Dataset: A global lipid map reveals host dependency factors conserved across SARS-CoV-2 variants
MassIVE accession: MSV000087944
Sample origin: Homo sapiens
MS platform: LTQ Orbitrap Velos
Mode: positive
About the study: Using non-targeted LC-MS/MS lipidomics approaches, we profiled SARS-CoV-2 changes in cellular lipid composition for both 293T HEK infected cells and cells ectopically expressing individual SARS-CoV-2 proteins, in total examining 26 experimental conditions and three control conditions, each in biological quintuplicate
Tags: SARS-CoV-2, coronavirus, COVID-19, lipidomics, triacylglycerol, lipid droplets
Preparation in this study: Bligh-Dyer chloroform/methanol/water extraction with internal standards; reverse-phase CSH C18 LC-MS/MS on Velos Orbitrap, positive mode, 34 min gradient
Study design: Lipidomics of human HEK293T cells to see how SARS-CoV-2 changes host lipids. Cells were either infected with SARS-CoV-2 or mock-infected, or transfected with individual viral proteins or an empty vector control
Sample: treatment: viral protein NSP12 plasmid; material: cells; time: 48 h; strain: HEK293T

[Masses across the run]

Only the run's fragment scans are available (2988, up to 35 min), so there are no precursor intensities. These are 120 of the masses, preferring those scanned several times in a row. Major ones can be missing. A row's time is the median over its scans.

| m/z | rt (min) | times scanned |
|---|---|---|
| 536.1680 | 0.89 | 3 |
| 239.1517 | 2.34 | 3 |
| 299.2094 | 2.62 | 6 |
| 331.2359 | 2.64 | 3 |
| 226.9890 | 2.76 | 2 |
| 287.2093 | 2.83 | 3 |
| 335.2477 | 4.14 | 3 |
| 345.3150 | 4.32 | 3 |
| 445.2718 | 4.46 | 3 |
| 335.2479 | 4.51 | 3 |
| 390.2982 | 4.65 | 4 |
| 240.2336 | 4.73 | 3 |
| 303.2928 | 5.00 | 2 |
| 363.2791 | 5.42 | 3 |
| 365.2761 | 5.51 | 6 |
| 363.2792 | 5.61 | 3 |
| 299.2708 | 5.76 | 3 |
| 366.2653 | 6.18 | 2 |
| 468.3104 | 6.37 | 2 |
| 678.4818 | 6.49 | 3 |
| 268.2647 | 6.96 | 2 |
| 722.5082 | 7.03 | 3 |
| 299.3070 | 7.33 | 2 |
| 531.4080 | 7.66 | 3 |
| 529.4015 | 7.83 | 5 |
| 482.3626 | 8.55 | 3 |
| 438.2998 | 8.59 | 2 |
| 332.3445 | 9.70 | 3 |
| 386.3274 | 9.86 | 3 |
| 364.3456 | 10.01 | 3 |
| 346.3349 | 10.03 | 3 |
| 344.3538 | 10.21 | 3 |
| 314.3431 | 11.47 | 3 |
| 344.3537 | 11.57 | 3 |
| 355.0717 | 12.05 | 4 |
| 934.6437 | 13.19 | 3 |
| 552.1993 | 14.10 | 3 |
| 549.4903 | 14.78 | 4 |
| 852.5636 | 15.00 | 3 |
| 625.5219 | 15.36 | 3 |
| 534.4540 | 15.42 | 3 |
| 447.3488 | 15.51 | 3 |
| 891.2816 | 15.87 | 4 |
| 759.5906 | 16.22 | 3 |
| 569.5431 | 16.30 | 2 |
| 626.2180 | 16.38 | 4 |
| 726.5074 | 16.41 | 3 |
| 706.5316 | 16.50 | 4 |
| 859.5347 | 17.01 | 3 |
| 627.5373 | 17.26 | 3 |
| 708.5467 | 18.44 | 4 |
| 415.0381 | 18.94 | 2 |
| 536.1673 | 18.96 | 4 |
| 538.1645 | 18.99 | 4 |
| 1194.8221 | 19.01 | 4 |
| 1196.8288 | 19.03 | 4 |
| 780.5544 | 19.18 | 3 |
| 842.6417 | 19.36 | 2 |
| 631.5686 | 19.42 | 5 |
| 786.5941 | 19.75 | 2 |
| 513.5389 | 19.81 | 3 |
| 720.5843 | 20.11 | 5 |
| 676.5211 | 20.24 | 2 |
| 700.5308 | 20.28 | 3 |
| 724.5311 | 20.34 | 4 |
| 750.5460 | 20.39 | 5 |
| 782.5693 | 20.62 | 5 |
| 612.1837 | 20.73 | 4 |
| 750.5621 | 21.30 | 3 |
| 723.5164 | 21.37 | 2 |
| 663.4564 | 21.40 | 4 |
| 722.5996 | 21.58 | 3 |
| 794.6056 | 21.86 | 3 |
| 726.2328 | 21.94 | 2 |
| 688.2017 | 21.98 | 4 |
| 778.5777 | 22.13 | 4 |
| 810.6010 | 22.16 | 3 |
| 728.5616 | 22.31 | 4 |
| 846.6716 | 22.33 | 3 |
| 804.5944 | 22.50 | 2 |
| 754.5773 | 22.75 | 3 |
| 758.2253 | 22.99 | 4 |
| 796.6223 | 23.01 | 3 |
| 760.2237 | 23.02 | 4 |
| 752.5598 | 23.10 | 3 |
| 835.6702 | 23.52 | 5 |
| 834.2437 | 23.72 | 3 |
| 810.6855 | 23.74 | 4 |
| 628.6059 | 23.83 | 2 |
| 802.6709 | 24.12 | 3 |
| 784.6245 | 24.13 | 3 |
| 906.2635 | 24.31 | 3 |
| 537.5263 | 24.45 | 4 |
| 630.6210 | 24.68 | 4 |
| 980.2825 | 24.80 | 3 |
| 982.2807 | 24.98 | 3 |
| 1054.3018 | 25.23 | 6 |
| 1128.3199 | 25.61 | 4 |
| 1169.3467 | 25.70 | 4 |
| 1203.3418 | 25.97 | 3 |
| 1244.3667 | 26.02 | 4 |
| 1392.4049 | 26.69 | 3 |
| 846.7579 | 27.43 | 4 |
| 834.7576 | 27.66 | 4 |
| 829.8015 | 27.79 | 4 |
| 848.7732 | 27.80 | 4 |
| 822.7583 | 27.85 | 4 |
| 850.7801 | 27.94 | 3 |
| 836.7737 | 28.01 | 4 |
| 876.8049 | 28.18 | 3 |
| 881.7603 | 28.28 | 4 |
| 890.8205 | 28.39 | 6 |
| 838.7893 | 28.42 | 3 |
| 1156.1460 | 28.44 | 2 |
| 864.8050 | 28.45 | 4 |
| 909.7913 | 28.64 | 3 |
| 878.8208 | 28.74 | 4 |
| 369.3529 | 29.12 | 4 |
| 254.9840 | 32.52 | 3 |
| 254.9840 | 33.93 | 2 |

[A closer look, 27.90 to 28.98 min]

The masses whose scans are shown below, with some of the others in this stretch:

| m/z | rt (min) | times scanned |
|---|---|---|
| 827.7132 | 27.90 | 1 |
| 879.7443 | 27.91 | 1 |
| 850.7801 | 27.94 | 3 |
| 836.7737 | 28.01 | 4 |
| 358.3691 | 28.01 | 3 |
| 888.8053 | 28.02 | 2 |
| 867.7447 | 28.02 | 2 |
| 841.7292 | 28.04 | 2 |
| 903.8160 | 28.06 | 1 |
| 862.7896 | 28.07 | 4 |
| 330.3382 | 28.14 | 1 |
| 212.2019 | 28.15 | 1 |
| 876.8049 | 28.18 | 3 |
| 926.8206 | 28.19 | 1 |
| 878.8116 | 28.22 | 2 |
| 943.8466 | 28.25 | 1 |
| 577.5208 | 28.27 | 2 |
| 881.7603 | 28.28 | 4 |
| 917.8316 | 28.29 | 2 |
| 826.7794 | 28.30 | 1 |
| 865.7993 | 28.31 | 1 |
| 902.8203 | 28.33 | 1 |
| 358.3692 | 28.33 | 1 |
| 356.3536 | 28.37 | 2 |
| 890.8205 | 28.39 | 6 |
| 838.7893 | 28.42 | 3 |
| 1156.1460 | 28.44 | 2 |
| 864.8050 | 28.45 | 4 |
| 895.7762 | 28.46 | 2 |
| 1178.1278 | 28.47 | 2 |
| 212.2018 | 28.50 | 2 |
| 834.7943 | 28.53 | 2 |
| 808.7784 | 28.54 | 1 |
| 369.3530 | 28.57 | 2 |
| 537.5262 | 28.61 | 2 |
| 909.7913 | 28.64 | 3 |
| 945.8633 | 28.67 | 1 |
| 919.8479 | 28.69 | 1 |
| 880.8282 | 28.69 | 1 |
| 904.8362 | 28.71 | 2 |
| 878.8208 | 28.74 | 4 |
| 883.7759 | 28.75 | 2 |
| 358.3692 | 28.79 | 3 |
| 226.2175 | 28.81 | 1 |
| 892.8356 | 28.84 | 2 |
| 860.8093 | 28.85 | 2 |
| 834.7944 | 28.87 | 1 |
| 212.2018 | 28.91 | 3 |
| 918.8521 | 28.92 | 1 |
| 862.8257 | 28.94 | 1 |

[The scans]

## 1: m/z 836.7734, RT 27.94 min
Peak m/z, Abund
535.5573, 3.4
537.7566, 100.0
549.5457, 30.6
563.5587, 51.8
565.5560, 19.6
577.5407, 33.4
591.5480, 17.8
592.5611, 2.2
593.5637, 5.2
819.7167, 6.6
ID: Best ion formula, uncertain: C52H102NO6+.

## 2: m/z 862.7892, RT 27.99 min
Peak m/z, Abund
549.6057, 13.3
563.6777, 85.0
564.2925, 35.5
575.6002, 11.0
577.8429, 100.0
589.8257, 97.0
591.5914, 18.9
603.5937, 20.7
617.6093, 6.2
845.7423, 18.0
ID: Best ion formula, uncertain: C54H104NO6+. A better scan would help confirm this. Much of the strong signal is not assigned to this ion.

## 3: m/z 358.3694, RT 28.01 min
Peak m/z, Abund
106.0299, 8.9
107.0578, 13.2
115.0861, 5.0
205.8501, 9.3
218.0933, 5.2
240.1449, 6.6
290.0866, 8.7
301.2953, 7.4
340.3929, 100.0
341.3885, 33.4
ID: Best ion formula, uncertain: C22H48NO2+.

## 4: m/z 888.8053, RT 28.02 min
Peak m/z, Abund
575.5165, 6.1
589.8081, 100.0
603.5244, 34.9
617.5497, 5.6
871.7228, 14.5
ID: The ion is C56H106NO6+. A better scan would help confirm this.

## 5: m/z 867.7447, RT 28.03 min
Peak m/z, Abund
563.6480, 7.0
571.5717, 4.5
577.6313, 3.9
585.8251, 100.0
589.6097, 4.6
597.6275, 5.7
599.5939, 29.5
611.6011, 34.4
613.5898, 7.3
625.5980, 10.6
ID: The ion is C54H100NaO6+. A better scan would help confirm this.

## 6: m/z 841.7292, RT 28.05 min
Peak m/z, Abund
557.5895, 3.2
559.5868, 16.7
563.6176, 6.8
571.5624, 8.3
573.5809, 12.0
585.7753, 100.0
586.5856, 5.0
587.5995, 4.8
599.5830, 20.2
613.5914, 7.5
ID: The ion is C52H98NaO6+. A better scan would help confirm this. Much of the strong signal is not assigned to this ion.

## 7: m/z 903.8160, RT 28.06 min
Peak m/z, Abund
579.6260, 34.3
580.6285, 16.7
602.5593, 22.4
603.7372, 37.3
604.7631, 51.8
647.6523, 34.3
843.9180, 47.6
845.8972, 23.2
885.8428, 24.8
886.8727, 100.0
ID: Best ion formula, uncertain: C56H107N2O6+. This ion alone may not settle the call.

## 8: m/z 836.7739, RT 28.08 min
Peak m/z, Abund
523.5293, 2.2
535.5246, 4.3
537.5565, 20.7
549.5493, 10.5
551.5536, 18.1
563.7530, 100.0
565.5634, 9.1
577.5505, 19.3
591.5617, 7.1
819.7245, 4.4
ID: Best ion formula, uncertain: C52H102NO6+. A better scan would help confirm this.

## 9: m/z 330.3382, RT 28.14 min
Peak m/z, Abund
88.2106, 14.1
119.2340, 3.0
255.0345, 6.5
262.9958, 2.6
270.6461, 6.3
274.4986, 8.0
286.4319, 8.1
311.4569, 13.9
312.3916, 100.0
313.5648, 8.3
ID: Best ion formula, uncertain: C20H44NO2+. A better scan would help confirm this. Much of the strong signal is not assigned to this ion.

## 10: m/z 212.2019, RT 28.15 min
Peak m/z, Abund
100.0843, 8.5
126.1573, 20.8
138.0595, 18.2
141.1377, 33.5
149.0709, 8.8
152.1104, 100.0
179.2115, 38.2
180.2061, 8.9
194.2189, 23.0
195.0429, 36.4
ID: Best ion formula, uncertain: C13H26NO+. Much of the strong signal is not assigned to this ion.

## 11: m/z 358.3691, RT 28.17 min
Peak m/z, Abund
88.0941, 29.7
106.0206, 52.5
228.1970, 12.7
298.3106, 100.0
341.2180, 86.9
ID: The ion is C22H48NO2+.

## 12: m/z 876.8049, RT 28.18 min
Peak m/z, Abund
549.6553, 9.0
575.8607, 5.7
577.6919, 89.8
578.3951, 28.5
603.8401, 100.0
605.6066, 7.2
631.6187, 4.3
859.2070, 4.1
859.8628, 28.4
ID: Best ion formula, uncertain: C55H106NO6+. A better scan would help confirm this. Much of the strong signal is not assigned to this ion.

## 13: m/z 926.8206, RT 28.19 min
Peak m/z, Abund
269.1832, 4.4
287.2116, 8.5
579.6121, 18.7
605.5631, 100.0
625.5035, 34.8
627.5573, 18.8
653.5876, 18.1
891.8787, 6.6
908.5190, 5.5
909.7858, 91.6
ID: Best ion formula, uncertain: C59H108NO6+.

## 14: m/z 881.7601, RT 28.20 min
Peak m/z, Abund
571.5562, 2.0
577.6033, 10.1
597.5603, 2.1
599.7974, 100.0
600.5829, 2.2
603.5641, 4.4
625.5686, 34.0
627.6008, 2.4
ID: The ion is C55H102NaO6+. A better scan would help confirm this. Much of the strong signal is not assigned to this ion.

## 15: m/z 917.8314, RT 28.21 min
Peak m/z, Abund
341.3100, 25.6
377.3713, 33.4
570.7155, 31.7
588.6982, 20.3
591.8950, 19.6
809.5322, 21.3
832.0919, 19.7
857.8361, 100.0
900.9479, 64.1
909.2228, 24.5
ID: Best ion formula, uncertain: C57H109N2O6+. This ion alone may not settle the call.

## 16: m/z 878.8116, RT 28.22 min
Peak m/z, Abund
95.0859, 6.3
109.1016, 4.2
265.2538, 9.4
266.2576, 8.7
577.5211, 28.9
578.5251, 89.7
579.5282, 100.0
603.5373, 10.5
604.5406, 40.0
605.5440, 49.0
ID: Best ion formula, uncertain: C55H106NO6+. What was isolated is the M+2 isotope of that ion.

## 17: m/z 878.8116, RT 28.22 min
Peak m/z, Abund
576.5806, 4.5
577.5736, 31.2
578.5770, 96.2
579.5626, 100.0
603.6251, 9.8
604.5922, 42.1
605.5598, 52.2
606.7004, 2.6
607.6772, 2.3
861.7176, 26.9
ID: Best ion formula, uncertain: C55H106NO6+. What was isolated is the M+2 isotope of that ion.

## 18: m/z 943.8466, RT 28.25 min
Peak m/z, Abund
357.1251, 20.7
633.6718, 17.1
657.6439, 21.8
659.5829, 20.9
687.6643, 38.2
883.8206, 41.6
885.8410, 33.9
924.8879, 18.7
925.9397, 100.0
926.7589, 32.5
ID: Best ion formula, uncertain: C59H111N2O6+. This ion alone may not settle the call.

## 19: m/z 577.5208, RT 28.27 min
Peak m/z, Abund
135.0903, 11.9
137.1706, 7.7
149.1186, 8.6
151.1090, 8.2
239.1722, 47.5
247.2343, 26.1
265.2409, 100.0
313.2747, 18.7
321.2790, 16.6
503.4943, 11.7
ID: Best ion formula, uncertain: C37H69O4+. A better scan would help confirm this. Much of the strong signal is not assigned to this ion.

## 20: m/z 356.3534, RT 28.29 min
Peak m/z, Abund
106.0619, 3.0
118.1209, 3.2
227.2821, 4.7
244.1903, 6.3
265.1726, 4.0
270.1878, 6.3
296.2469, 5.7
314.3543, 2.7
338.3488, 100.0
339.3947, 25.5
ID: Best ion formula, uncertain: C22H46NO2+. Much of the strong signal is not assigned to this ion.

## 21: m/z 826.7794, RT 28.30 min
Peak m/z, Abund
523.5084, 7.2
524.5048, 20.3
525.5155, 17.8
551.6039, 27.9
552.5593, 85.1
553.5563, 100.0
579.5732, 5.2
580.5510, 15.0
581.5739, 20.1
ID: Best ion formula, uncertain: C51H102NO6+. What was isolated is the M+2 isotope of that ion.

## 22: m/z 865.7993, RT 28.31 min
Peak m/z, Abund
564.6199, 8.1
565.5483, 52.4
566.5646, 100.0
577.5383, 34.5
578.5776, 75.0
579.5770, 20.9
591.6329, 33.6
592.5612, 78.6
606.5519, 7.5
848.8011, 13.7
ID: Best ion formula, uncertain: C53H105N2O6+. A better scan would help confirm this.

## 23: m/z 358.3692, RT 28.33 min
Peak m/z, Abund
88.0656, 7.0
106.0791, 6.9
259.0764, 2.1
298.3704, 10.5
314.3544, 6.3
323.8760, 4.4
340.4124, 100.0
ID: Best ion formula, uncertain: C22H48NO2+. Much of the strong signal is not assigned to this ion.

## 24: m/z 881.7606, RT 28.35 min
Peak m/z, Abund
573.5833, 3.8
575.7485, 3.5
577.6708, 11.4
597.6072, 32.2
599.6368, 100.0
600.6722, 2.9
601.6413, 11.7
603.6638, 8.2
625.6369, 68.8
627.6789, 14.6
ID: The ion is C55H102NaO6+. A better scan would help confirm this.

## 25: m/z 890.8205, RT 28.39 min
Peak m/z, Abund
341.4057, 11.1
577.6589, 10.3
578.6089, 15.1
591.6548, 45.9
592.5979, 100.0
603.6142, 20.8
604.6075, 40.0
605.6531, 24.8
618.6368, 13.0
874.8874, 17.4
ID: Best ion formula, uncertain: C56H108NO6+.

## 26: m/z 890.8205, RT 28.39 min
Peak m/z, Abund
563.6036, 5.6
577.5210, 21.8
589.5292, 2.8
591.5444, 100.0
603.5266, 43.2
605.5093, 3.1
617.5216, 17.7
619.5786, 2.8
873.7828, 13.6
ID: Best ion formula, uncertain: C56H108NO6+.

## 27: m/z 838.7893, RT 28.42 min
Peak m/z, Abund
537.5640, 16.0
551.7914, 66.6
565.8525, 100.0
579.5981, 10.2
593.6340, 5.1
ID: Best ion formula, uncertain: C52H104NO6+.

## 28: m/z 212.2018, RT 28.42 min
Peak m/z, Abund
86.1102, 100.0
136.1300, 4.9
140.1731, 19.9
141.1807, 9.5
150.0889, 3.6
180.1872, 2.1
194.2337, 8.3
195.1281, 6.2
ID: Best ion formula, uncertain: C13H26NO+. A better scan would help confirm this.

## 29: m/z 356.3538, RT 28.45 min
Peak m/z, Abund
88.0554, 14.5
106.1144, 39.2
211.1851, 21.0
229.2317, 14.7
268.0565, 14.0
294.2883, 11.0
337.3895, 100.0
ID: The ion is C22H46NO2+. Much of the strong signal is not assigned to this ion.

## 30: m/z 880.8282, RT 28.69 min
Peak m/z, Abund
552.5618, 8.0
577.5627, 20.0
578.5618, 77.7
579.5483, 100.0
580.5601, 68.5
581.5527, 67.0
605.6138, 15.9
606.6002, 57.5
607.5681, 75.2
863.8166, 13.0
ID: Best ion formula, uncertain: C55H108NO6+. What was isolated is the M+2 isotope of that ion.

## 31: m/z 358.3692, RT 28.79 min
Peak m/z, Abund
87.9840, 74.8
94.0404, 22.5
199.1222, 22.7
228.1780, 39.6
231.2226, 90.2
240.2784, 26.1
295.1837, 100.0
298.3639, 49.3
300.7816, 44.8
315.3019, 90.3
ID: Best ion formula, uncertain: C22H48NO2+. Much of the strong signal is not assigned to this ion.

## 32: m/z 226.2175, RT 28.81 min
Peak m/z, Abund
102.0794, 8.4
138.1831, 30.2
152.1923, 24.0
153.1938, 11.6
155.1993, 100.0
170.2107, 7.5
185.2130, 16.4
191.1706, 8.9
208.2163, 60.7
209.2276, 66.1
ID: Best ion formula, uncertain: C14H28NO+. A better scan would help confirm this. Much of the strong signal is not assigned to this ion.

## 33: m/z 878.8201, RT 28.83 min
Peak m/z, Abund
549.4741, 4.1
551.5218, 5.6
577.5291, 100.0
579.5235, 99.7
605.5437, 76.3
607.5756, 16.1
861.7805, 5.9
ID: The ion is C55H108NO6+. A better scan would help confirm this.

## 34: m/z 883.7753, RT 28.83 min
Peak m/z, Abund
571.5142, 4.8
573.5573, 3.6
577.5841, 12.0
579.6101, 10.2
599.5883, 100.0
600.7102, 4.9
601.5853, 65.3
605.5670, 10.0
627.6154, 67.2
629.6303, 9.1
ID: The ion is C55H104NaO6+. A better scan would help confirm this.

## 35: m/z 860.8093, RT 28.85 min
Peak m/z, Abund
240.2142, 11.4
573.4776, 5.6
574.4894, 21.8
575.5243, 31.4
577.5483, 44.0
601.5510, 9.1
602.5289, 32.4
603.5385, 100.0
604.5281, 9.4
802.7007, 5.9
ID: Best ion formula, uncertain: C55H106NO5+.
Fragment ions:
- 602.5289: C39H70O4+•
- 603.5385: C39H71O4+

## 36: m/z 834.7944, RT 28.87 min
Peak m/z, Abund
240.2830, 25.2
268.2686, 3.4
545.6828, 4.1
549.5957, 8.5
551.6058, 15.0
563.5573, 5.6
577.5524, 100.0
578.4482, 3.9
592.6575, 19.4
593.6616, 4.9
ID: Best ion formula, uncertain: C53H104NO5+.

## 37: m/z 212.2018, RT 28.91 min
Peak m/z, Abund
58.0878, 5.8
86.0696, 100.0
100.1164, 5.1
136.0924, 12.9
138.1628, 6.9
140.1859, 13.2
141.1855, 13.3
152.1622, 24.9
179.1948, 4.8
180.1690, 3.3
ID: Best ion formula, uncertain: C13H26NO+. Much of the strong signal is not assigned to this ion.

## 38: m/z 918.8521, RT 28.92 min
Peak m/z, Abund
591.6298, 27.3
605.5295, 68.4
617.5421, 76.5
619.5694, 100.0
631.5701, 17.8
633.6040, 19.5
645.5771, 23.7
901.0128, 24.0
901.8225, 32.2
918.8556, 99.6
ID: The ion is C58H112NO6+.

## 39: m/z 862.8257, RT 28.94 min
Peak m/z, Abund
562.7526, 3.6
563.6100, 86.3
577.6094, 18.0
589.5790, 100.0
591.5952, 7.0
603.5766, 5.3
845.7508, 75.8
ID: Best ion formula, uncertain: C55H108NO5+.

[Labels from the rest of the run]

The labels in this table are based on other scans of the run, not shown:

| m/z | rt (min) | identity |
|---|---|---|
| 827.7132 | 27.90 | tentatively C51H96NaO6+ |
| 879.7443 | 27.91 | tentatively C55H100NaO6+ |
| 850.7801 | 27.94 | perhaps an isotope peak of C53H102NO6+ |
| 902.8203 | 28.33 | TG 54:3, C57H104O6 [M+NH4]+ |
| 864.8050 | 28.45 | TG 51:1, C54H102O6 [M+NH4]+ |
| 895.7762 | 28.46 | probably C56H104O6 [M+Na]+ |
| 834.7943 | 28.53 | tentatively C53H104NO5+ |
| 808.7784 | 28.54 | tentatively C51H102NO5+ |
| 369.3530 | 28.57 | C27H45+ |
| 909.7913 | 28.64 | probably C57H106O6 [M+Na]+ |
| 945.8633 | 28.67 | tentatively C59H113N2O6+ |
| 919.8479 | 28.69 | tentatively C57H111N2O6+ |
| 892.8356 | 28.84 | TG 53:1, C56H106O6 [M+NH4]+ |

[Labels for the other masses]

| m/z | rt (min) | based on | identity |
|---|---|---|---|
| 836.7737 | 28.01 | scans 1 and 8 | tentatively C52H102NO6+ |
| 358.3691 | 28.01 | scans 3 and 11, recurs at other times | tentatively C22H48NO2+ (perhaps background, or a peak's tail) |
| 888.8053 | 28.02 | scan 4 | probably C56H106NO6+ |
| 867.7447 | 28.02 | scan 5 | probably C54H100NaO6+ |
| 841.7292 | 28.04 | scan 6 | probably C52H98NaO6+ (the spectrum may be mixed) |
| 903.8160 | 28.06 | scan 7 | tentatively C56H107N2O6+ |
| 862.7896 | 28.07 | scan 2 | tentatively C54H104NO6+ (the spectrum may be mixed) |
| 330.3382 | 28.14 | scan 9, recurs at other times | tentatively C20H44NO2+ (the spectrum may be mixed) (perhaps background, or a peak's tail) |
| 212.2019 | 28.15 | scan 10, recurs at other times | tentatively C13H26NO+ (the spectrum may be mixed) (perhaps background, or a peak's tail) |
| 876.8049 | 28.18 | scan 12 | tentatively C55H106NO6+ (the spectrum may be mixed) |
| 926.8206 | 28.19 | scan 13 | tentatively C59H108NO6+ |
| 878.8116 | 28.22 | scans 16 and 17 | perhaps an isotope peak of C55H106NO6+ |
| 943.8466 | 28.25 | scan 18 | tentatively C59H111N2O6+ |
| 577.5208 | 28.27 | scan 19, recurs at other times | tentatively C37H69O4+ (the spectrum may be mixed) (perhaps background, or a peak's tail) |
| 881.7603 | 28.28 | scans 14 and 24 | probably C55H102NaO6+ (the spectrum may be mixed) |
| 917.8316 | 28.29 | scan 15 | tentatively C57H109N2O6+ |
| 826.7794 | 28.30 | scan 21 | perhaps an isotope peak of C51H102NO6+ |
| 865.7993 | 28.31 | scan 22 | tentatively C53H105N2O6+ |
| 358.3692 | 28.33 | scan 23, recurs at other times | tentatively C22H48NO2+ (the spectrum may be mixed) (perhaps background, or a peak's tail) |
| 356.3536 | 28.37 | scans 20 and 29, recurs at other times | tentatively C22H46NO2+ (the spectrum may be mixed) (perhaps background, or a peak's tail) |
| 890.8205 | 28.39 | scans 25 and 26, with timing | probably [M+NH4]+ of the molecule that gives 895.7762 (C56H104O6) |
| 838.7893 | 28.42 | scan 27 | tentatively C52H104NO6+ |
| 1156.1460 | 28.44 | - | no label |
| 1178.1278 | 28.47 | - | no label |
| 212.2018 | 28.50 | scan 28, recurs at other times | tentatively C13H26NO+ (perhaps background, or a peak's tail) |
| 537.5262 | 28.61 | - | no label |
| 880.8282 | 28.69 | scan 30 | perhaps an isotope peak of C55H108NO6+ |
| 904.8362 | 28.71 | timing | probably [M+NH4]+ of the molecule that gives 909.7913 (C57H106O6) |
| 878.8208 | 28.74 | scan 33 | probably C55H108NO6+ |
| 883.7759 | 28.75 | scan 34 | probably C55H104NaO6+ |
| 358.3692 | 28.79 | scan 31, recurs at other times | tentatively C22H48NO2+ (the spectrum may be mixed) (perhaps background, or a peak's tail) |
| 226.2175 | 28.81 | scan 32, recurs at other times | tentatively C14H28NO+ (the spectrum may be mixed) (perhaps background, or a peak's tail) |
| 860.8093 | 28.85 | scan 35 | tentatively C55H106NO5+ |
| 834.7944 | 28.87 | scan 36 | tentatively C53H104NO5+ |
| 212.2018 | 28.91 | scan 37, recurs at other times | tentatively C13H26NO+ (the spectrum may be mixed) (perhaps background, or a peak's tail) |
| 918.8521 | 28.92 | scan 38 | probably C58H112NO6+ |
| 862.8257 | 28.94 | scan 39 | tentatively C55H108NO5+ |

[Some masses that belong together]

- At 28.46 min, 2 masses probably come from one molecule, C56H104O6: 895.7762 [M+Na]+ and 890.8205 [M+NH4]+.
- At 28.64 min, 2 masses probably come from one molecule, C57H106O6: 909.7913 [M+Na]+ and 904.8362 [M+NH4]+.